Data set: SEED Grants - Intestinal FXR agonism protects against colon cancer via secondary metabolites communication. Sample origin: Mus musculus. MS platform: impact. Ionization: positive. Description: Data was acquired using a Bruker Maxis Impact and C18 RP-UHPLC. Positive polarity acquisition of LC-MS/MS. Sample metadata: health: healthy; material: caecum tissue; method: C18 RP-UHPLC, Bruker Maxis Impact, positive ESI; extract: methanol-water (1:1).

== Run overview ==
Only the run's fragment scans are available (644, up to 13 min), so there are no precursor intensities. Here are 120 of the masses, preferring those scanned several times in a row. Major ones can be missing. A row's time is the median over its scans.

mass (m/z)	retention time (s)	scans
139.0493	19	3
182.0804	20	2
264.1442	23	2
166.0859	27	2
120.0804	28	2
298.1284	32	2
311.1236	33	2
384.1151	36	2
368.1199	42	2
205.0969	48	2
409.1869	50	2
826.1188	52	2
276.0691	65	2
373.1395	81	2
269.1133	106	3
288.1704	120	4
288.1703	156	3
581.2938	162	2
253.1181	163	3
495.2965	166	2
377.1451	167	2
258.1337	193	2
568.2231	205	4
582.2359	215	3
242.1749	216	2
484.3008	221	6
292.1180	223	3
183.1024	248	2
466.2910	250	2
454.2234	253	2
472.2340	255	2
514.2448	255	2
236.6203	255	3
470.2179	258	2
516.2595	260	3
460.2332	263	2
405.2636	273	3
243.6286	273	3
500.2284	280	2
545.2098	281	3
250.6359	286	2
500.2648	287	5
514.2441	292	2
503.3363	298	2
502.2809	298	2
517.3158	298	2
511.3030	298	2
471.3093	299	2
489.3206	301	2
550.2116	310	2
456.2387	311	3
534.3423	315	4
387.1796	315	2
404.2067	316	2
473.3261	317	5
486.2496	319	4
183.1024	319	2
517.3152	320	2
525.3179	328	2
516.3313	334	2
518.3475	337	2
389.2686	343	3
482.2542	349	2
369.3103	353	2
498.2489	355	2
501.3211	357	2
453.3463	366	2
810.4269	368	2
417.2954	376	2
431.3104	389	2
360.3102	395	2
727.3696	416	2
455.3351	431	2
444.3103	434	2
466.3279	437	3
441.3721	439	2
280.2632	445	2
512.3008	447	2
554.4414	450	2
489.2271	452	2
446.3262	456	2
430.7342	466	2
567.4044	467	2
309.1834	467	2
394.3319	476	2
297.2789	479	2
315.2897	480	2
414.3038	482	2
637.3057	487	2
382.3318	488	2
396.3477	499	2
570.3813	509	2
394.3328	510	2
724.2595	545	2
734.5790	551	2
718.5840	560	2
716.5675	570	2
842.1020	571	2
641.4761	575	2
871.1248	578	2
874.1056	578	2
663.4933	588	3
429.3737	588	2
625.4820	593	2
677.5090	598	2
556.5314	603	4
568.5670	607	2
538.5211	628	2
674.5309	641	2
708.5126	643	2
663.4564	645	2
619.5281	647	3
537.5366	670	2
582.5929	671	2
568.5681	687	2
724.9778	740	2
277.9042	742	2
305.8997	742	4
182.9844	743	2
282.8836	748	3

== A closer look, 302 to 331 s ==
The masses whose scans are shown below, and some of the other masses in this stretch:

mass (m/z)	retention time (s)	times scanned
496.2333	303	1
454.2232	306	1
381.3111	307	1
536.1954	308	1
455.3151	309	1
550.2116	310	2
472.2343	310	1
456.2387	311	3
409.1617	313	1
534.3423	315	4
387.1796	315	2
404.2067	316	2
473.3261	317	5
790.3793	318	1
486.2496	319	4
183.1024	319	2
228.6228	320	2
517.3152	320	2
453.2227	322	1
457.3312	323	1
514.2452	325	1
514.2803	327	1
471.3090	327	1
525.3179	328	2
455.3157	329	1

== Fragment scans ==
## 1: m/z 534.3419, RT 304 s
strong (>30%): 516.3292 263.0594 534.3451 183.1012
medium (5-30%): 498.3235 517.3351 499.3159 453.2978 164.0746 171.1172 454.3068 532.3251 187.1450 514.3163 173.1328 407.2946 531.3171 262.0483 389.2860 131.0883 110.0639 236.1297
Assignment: Ion formula probably C30H48NO7+.
Peak formulas, by exact mass:
  171.1172 C13H15+
  173.1328 C13H17+
  183.1012 C10H15O3+
  407.2946 C28H39O2+
  453.2978 C29H41O4+
  454.3068 C29H42O4+•
  498.3235 C30H44NO5+ loss of 2 H2O
  516.3292 C30H46NO6+ loss of H2O
  534.3451 precursor

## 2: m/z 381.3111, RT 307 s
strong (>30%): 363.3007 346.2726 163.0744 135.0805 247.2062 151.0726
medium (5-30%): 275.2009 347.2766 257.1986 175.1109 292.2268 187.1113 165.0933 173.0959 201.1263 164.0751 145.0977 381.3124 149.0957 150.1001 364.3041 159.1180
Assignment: Ion formula probably C22H41N2O3+.
Peak formulas, by exact mass:
  135.0805 C9H11O+
  145.0977 C6H13N2O2+
  149.0957 C10H13O+
  163.0744 C10H11O2+
  173.0959 C12H13O+
  175.1109 C12H15O+
  187.1113 C13H15O+
  201.1263 C14H17O+
  247.2062 C17H27O+ loss of C5H14N2O2
  292.2268 C18H30NO2+ loss of C4H11NO
  346.2726 C22H36NO2+ loss of H2O + NH3
  363.3007 C22H39N2O2+ loss of H2O
  381.3124 precursor

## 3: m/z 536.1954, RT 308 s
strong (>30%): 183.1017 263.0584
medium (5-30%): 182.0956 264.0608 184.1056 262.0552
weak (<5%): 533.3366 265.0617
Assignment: Formula candidates: C20H35NNaO14+, score 0.15.

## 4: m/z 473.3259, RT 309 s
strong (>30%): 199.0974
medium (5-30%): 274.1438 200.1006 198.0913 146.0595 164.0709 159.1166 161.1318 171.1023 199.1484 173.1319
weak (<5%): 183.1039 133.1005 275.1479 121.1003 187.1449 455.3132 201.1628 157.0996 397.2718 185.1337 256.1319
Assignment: Composition C29H45O5+; not identified further. A better scan would help confirm this.
Peak formulas, by exact mass:
  121.1003 C9H13+
  133.1005 C10H13+
  159.1166 C12H15+
  161.1318 C12H17+
  171.1023 C9H15O3+
  173.1319 C13H17+
  199.0974 C10H15O4+
  199.1484 C15H19+

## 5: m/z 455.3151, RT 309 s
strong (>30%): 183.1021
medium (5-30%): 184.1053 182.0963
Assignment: Ion formula probably C29H43O4+. Another ion of the same compound would help confirm this.
Peak formulas, by exact mass:
  183.1021 C10H15O3+

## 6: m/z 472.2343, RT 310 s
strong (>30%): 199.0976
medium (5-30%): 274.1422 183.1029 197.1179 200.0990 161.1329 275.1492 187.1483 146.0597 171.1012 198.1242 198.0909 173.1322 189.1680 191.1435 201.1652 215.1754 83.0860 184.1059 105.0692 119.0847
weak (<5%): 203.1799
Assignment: Small ions: 173.1322 C13H17+, 161.1329 C12H17+, 119.0847 C9H11+, 105.0692 C8H9+, 83.0860 C6H11+.

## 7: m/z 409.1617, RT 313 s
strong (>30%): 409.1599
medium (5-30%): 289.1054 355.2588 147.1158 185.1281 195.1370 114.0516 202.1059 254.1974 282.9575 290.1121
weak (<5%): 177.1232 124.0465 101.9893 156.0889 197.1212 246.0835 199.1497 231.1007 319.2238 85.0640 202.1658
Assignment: Ion formula probably C22H26NaO6+.

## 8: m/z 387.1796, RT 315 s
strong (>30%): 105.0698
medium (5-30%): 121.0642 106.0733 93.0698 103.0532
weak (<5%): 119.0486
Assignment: Tentatively Cc1ccc(C2OC3COC(c4ccc(C)cc4)OC3C(C(O)CO)O2)cc1 (C22H26O6, [M+H]+).
Candidates for C22H26O6 [M+H]+, with the chance of each:
  Cc1ccc(C2OC3COC(c4ccc(C)cc4)OC3C(C(O)CO)O2)cc1 (0.51)
  Cc1ccc(C2OCC(C3OC(c4ccc(C)cc4)OC3C(O)CO)O2)cc1 (0.05)
  Cc1ccc(C2OCC(C(O)C(O)C3COC(c4ccc(C)cc4)O3)O2)cc1 (0.04)
  none of these (0.40)
Peak formulas, by exact mass:
  93.0698 C7H9+
  103.0532 C8H7+
  105.0698 C8H9+
  121.0642 C8H9O+

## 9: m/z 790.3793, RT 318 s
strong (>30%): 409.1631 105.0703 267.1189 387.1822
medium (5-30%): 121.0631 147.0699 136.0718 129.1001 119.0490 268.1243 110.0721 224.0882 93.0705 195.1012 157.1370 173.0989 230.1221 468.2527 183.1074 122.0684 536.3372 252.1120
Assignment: Elutes with scan 8, and the two masses fit one molecule, C22H26O6, as [M+H]+ there and [2M+NH4]+ here. That would make the ion C44H56NO12+.
Peak formulas, by exact mass:
  93.0705 C7H9+
  105.0703 C8H9+
  119.0490 C8H7O+
  195.1012 C11H15O3+
  387.1822 C25H25NO3+•
  409.1631 C24H25O6+
  468.2527 C31H34NO3+
  536.3372 C33H46NO5+

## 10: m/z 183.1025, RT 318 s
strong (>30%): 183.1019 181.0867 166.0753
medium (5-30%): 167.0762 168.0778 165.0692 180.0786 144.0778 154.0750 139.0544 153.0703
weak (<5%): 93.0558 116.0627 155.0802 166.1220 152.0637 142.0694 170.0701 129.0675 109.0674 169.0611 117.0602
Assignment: Ion formula probably C10H15O3+. Possibly formed in the source.

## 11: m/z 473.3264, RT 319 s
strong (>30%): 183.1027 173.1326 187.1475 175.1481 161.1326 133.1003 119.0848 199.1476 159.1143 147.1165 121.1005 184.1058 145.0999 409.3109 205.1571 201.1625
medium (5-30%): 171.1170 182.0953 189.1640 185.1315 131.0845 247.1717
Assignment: Ion formula probably C29H45O5+. A better scan would help confirm this.
Candidates for C29H44O5 [M+H]+, with the chance of each:
  Hecogenin acetate, CC(=O)OC1CCC2(C)C(CCC3C2CC(=O)C2(C)C3CC3OC4(CCC(C)CO4)C(C)C32)C1 (0.12)
  C=C1C(O)C(O)CC2(C)C1CCC1(C)C2CC=C2C3C(C(=O)O)(CCC(C)C3(C)O)CCC21C (0.03)
  none of these (0.85)
Peak formulas, by exact mass:
  119.0848 C9H11+
  121.1005 C9H13+
  131.0845 C10H11+
  133.1003 C10H13+
  145.0999 C11H13+
  147.1165 C11H15+
  161.1326 C12H17+
  171.1170 C13H15+
  173.1326 C13H17+
  175.1481 C13H19+
  185.1315 C14H17+
  187.1475 C14H19+
  189.1640 C14H21+
  199.1476 C15H19+
  201.1625 C15H21+
  205.1571 C14H21O+
  409.3109 C28H41O2+ loss of CH2O2 + H2O

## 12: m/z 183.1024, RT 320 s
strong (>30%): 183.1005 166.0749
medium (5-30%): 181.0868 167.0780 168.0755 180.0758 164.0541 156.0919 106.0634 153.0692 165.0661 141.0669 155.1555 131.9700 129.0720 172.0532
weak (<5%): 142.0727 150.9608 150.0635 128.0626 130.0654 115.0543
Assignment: Losses from the precursor: NH3 to 166.0749, HCN to 156.0919. Small ions: 115.0543 C9H7+.

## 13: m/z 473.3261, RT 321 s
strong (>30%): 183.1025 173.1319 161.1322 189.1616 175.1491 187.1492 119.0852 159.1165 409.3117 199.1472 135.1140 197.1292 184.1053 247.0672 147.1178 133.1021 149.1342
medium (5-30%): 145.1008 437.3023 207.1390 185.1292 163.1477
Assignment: Composition C29H45O5+; not identified further. A better scan would help confirm this.

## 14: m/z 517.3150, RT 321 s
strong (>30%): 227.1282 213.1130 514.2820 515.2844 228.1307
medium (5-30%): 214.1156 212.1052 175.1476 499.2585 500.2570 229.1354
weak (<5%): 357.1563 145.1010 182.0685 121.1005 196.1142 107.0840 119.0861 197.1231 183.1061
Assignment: Ion formula probably C30H45O7+. A better scan would help confirm this.
Peak formulas, by exact mass:
  145.1010 C11H13+
  175.1476 C13H19+
  212.1052 C11H16O4+•
  213.1130 C11H17O4+
  227.1282 C12H19O4+

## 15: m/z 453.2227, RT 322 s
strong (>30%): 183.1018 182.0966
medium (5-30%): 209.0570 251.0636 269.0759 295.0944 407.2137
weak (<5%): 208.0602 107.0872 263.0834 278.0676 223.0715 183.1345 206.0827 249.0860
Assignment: Ion formula probably C22H33N2O8+.
Peak formulas, by exact mass:
  182.0966 C13H12N+
  183.1018 C10H15O3+
  208.0602 C10H10NO4+
  269.0759 C11H13N2O6+ loss of C11H20O2

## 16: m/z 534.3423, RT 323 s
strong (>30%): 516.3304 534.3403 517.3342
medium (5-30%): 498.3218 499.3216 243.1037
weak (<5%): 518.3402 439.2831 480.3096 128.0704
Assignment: Composition C30H48NO7+; not identified further. A better scan would help confirm this.
Peak formulas, by exact mass:
  498.3218 C30H44NO5+ loss of 2 H2O
  516.3304 C30H46NO6+ loss of H2O
  534.3403 precursor

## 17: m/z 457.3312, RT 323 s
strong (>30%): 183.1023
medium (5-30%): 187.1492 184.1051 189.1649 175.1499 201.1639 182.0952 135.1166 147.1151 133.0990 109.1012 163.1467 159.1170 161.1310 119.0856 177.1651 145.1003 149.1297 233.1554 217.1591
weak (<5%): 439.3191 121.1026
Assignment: Composition C29H45O4+; not identified further. A better scan would help confirm this.
Peak formulas, by exact mass:
  109.1012 C8H13+
  119.0856 C9H11+
  135.1166 C10H15+
  145.1003 C11H13+
  159.1170 C12H15+
  183.1023 C10H15O3+
  201.1639 C15H21+
  217.1591 C15H21O+
  439.3191 C29H43O3+ loss of H2O

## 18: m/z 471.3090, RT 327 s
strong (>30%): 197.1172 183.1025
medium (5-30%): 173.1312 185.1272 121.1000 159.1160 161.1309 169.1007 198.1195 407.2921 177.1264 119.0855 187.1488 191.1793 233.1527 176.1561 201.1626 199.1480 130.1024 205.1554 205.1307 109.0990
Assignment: Ion formula probably C29H43O5+. A better scan would help confirm this.
Peak formulas, by exact mass:
  119.0855 C9H11+
  121.1000 C9H13+
  159.1160 C12H15+
  169.1007 C13H13+
  173.1312 C13H17+
  176.1561 C13H20+•
  177.1264 C12H17O+
  187.1488 C14H19+
  191.1793 C14H23+
  197.1172 C11H17O3+
  199.1480 C15H19+
  201.1626 C15H21+
  233.1527 C15H21O2+
  407.2921 C28H39O2+ loss of CH2O2 + H2O

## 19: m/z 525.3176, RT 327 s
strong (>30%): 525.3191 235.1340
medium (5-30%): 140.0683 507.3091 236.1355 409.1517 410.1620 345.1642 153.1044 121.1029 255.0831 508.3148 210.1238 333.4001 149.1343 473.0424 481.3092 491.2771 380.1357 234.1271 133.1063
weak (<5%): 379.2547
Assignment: Ion formula probably C30H46NaO6+.

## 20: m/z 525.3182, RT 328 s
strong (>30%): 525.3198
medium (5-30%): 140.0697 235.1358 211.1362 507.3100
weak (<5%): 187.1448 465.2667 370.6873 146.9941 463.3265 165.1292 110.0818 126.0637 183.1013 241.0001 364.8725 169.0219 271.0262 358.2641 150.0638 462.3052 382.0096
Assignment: Ion formula probably C30H46NaO6+. A better scan would help confirm this.

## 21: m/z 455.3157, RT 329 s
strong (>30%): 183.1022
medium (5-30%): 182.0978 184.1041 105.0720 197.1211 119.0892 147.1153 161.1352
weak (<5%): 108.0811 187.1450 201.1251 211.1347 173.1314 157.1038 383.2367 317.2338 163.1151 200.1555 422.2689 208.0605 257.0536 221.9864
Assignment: Ion formula probably C29H43O4+. A better scan would help confirm this.
Peak formulas, by exact mass:
  173.1314 C13H17+
  183.1022 C10H15O3+

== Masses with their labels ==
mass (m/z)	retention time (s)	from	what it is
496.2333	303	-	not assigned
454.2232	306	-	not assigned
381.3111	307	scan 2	tentatively C22H41N2O3+
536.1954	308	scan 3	not assigned
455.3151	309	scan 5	tentatively C29H43O4+
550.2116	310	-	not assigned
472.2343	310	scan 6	not assigned
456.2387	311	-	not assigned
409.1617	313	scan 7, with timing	probably [M+Na]+ of the molecule that gives 387.1796 (C22H26O6)
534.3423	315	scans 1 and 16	tentatively C30H48NO7+
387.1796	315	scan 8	tentatively Cc1ccc(C2OC3COC(c4ccc(C)cc4)OC3C(C(O)CO)O2)cc1, C22H26O6 [M+H]+
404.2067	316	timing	probably [M+NH4]+ of the molecule that gives 387.1796 (C22H26O6)
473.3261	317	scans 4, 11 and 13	probably C29H45O5+
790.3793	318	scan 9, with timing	probably [2M+NH4]+ of the molecule that gives 387.1796 (C22H26O6)
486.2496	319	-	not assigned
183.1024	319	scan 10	tentatively C10H15O3+
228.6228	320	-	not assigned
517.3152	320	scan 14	tentatively C30H45O7+
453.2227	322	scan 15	tentatively C22H33N2O8+
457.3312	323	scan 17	probably C29H45O4+
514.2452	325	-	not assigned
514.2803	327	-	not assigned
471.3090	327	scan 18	tentatively C29H43O5+
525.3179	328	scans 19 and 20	tentatively C30H46NaO6+
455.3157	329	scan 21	tentatively C29H43O4+

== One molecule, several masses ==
- At 315 s, 4 masses probably come from one molecule, tentatively Cc1ccc(C2OC3COC(c4ccc(C)cc4)OC3C(C(O)CO)O2)cc1 (C22H26O6): 387.1796 [M+H]+, 409.1617 [M+Na]+, 404.2067 [M+NH4]+ and 790.3793 [2M+NH4]+.